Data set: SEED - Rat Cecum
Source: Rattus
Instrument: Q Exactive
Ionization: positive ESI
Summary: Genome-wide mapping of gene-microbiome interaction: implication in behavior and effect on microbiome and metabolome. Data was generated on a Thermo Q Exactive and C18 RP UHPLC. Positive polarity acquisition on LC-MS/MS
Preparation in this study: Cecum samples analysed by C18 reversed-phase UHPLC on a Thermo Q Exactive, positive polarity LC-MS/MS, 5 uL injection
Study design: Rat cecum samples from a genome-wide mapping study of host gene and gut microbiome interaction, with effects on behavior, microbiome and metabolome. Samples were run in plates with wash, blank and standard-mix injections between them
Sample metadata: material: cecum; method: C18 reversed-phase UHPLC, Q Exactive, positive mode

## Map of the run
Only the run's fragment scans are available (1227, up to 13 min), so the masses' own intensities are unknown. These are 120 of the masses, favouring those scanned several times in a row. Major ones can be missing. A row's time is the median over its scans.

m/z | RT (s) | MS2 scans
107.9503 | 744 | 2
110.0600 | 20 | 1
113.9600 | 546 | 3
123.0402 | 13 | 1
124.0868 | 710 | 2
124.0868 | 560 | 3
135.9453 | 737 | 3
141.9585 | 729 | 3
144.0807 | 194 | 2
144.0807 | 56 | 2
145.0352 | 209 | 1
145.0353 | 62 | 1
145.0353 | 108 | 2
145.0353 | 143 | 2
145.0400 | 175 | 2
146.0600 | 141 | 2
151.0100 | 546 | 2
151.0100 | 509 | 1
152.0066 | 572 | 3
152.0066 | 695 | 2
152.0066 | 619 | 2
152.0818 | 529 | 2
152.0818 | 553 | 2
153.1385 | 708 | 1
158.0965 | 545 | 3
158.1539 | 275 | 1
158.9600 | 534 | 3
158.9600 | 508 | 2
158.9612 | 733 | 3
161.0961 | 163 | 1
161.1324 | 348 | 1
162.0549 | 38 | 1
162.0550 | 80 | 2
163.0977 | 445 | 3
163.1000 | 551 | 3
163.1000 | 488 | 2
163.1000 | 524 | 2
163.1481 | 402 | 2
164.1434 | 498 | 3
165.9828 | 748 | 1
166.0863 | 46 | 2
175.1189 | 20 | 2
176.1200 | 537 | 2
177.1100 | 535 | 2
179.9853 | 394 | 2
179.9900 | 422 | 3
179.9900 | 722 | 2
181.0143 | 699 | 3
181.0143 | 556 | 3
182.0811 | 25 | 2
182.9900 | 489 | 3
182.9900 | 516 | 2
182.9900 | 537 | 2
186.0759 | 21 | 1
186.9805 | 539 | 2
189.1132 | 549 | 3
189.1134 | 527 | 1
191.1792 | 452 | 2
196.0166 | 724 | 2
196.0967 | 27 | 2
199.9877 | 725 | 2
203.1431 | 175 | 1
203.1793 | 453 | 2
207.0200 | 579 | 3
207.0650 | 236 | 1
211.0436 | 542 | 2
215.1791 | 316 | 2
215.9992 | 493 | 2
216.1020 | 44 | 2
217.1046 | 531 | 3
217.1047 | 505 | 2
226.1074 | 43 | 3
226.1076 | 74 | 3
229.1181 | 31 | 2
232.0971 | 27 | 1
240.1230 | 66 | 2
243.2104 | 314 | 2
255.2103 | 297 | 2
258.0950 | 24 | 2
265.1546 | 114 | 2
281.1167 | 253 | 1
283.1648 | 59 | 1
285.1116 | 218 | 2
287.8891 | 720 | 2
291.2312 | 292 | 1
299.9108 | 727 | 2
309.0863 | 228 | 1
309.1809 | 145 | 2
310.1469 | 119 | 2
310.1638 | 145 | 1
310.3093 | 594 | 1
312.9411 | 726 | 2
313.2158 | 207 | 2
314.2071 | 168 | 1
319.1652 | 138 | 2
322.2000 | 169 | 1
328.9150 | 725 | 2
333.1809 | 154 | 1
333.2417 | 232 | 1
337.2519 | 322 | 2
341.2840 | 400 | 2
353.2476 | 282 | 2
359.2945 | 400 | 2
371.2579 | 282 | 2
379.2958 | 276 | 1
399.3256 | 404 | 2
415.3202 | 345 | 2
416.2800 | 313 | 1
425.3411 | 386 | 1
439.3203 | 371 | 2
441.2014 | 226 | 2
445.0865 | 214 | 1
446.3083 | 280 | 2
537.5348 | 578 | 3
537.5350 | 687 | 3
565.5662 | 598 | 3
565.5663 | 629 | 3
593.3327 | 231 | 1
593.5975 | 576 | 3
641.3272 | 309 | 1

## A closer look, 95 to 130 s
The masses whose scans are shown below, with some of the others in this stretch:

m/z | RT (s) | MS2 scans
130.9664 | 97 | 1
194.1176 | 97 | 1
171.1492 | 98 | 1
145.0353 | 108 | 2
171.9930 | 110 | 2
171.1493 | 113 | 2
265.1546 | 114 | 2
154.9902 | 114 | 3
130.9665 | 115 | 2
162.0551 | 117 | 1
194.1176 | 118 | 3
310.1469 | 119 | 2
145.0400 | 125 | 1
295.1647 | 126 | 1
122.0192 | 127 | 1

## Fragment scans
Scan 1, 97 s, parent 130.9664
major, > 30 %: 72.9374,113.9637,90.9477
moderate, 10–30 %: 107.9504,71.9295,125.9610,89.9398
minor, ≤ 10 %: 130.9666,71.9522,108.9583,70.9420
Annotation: Reads as inorganic or metal-containing ion. Estimated probability 0.80.

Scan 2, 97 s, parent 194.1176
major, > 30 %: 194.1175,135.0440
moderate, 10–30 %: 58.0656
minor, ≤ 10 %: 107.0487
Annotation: Tentatively (4-carboxyphenyl)methyl-trimethylazanium, C[N+](C)(C)Cc1ccc(C(=O)O)cc1 (C11H16NO2, [M]+). Estimated probability 0.58.
Candidates for C11H16NO2 [M]+, with the chance of each:
(4-carboxyphenyl)methyl-trimethylazanium, C[N+](C)(C)Cc1ccc(C(=O)O)cc1 0.58
(3-carboxyphenyl)methyl-trimethylazanium, C[N+](C)(C)Cc1cccc(C(=O)O)c1 0.06
something else 0.36
Fragment ions:
58.0656 = C3H8N+
107.0487 = C7H7O+ (C4H9NO lost)
135.0440 = C8H7O2+ (C3H9N lost)
194.1175 = precursor

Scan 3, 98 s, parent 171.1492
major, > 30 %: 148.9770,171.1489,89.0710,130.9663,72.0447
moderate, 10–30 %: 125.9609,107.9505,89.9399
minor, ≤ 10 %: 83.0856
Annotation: Tentative composition C9H19N2O+. Some main peaks are unassigned, so the spectrum may be mixed.

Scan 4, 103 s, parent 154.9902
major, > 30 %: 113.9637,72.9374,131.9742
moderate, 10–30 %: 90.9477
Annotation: Reads as inorganic or metal-containing ion. Estimated probability 0.80.

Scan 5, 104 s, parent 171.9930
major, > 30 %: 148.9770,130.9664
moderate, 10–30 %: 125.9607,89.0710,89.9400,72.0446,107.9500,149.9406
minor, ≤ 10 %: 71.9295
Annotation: Reads as inorganic or metal-containing ion. Estimated probability 0.80.

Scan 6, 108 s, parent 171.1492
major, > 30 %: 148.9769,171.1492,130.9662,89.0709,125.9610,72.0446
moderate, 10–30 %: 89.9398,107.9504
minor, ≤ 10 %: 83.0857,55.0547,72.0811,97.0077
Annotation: Tentative composition C9H19N2O+. Some main peaks are unassigned, so the spectrum may be mixed.

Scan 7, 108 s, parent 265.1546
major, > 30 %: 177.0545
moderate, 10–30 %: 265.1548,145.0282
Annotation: Tentatively Feruloylputrescine, COc1cc(C=CC(=O)NCCCCN)ccc1O or a related isomer (C14H20N2O3, [M+H]+). Estimated probability 0.66.
Candidates for C14H20N2O3 [M+H]+, with the chance of each:
Feruloylputrescine, COc1cc(C=CC(=O)NCCCCN)ccc1O 0.44
COc1ccc(C=CC(=O)NCCCCN)cc1O 0.08
something else 0.48
Fragment ions:
145.0282 = C9H5O2+
177.0545 = C10H9O3+ (C4H12N2 lost)
265.1548 = precursor

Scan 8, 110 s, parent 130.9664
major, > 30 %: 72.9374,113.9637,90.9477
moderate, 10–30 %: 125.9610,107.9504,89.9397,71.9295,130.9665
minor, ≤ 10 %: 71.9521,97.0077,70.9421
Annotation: Reads as inorganic or metal-containing ion. Estimated probability 0.80.

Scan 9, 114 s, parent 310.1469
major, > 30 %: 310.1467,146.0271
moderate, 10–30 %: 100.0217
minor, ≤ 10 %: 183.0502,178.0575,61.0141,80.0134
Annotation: Tentative composition C16H24NO3S+. A better scan would help confirm this. Estimated probability 0.80.
Candidates for C16H23NO3S [M+H]+, with the chance of each:
CCC(C)(C)c1ccc(OCC2NC(C(=O)O)CS2)cc1 0.24
Cc1ccc(C(C)(C)C)c(OCC2NC(C(=O)O)CS2)c1 0.07
something else 0.69
Fragment ions:
80.0134 = C4H2NO+
100.0217 = C4H6NS+
146.0271 = C5H8NO2S+
310.1467 = precursor

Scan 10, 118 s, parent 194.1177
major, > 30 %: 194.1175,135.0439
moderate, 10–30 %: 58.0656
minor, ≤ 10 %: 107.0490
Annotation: Tentatively (4-carboxyphenyl)methyl-trimethylazanium, C[N+](C)(C)Cc1ccc(C(=O)O)cc1 (C11H16NO2, [M]+). Estimated probability 0.58.
Candidates for C11H16NO2 [M]+, with the chance of each:
(4-carboxyphenyl)methyl-trimethylazanium, C[N+](C)(C)Cc1ccc(C(=O)O)cc1 0.58
(3-carboxyphenyl)methyl-trimethylazanium, C[N+](C)(C)Cc1cccc(C(=O)O)c1 0.06
something else 0.36
Fragment ions:
58.0656 = C3H8N+
107.0490 = C7H7O+ (C4H9NO lost)
135.0439 = C8H7O2+ (C3H9N lost)
194.1175 = precursor

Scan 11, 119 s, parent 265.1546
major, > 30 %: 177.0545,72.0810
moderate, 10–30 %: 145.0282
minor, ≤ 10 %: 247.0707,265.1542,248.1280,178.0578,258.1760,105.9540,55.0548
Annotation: Best structure, with high confidence: Feruloylputrescine, COc1cc(C=CC(=O)NCCCCN)ccc1O (C14H20N2O3, [M+H]+). Estimated probability 0.91.
Candidates for C14H20N2O3 [M+H]+, with the chance of each:
Feruloylputrescine, COc1cc(C=CC(=O)NCCCCN)ccc1O 0.91
something else 0.09
Fragment ions:
55.0548 = C4H7+
72.0810 = C4H10N+ (piece *CCCCN)
145.0282 = C9H5O2+
177.0545 = C10H9O3+ feruloyl acylium
248.1280 = C14H18NO3+ (NH3 lost)
265.1542 = precursor

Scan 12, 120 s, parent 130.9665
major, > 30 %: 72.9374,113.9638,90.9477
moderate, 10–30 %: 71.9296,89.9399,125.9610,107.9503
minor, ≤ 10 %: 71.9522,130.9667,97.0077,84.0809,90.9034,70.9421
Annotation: Reads as inorganic or metal-containing ion. Estimated probability 0.80.

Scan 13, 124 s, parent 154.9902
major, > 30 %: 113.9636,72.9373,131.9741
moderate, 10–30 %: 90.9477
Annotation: Reads as inorganic or metal-containing ion. Estimated probability 0.80.

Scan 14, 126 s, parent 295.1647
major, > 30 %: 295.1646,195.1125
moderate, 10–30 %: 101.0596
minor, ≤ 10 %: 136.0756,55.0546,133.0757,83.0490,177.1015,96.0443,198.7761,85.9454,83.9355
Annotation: Composition C15H23N2O4+; not identified further. Estimated probability 1.00.
Fragment ions:
55.0546 = C4H7+
83.0490 = C5H7O+
96.0443 = C5H6NO+
101.0596 = C5H9O2+
133.0757 = C8H9N2+
136.0756 = C8H10NO+
177.1015 = C10H13N2O+
195.1125 = C10H15N2O2+
295.1646 = precursor

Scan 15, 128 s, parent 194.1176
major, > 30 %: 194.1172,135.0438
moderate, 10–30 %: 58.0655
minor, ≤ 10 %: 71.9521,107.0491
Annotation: Tentatively (4-carboxyphenyl)methyl-trimethylazanium, C[N+](C)(C)Cc1ccc(C(=O)O)cc1 (C11H16NO2, [M]+). Estimated probability 0.58.
Candidates for C11H16NO2 [M]+, with the chance of each:
(4-carboxyphenyl)methyl-trimethylazanium, C[N+](C)(C)Cc1ccc(C(=O)O)cc1 0.58
(3-carboxyphenyl)methyl-trimethylazanium, C[N+](C)(C)Cc1cccc(C(=O)O)c1 0.06
something else 0.36
Fragment ions:
58.0655 = C3H8N+
107.0491 = C7H7O+ (C4H9NO lost)
135.0438 = C8H7O2+ (C3H9N lost)
194.1172 = precursor

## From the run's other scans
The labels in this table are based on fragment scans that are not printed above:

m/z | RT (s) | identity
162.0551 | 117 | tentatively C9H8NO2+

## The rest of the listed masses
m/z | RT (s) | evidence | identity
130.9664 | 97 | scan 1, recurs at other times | probably an inorganic or metal-containing ion (perhaps background, or a peak's tail)
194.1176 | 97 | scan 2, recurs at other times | tentatively (4-carboxyphenyl)methyl-trimethylazanium, C11H16NO2 [M]+, usually a lab contaminant (perhaps background, or a peak's tail)
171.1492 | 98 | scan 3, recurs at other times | tentatively C9H19N2O+ (the spectrum may be mixed) (perhaps background, or a peak's tail)
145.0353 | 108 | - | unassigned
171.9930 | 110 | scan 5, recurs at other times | probably an inorganic or metal-containing ion (perhaps background, or a peak's tail)
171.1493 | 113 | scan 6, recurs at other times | tentatively C9H19N2O+ (the spectrum may be mixed) (perhaps background, or a peak's tail)
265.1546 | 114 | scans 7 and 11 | Feruloylputrescine, C14H20N2O3 [M+H]+
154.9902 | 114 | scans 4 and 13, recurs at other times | probably an inorganic or metal-containing ion (perhaps background, or a peak's tail)
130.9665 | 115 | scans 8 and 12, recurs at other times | probably an inorganic or metal-containing ion (perhaps background, or a peak's tail)
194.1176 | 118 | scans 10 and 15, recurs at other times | tentatively (4-carboxyphenyl)methyl-trimethylazanium, C11H16NO2 [M]+, usually a lab contaminant (perhaps background, or a peak's tail)
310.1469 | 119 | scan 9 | tentatively C16H24NO3S+
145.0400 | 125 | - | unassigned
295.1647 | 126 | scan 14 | C15H23N2O4+
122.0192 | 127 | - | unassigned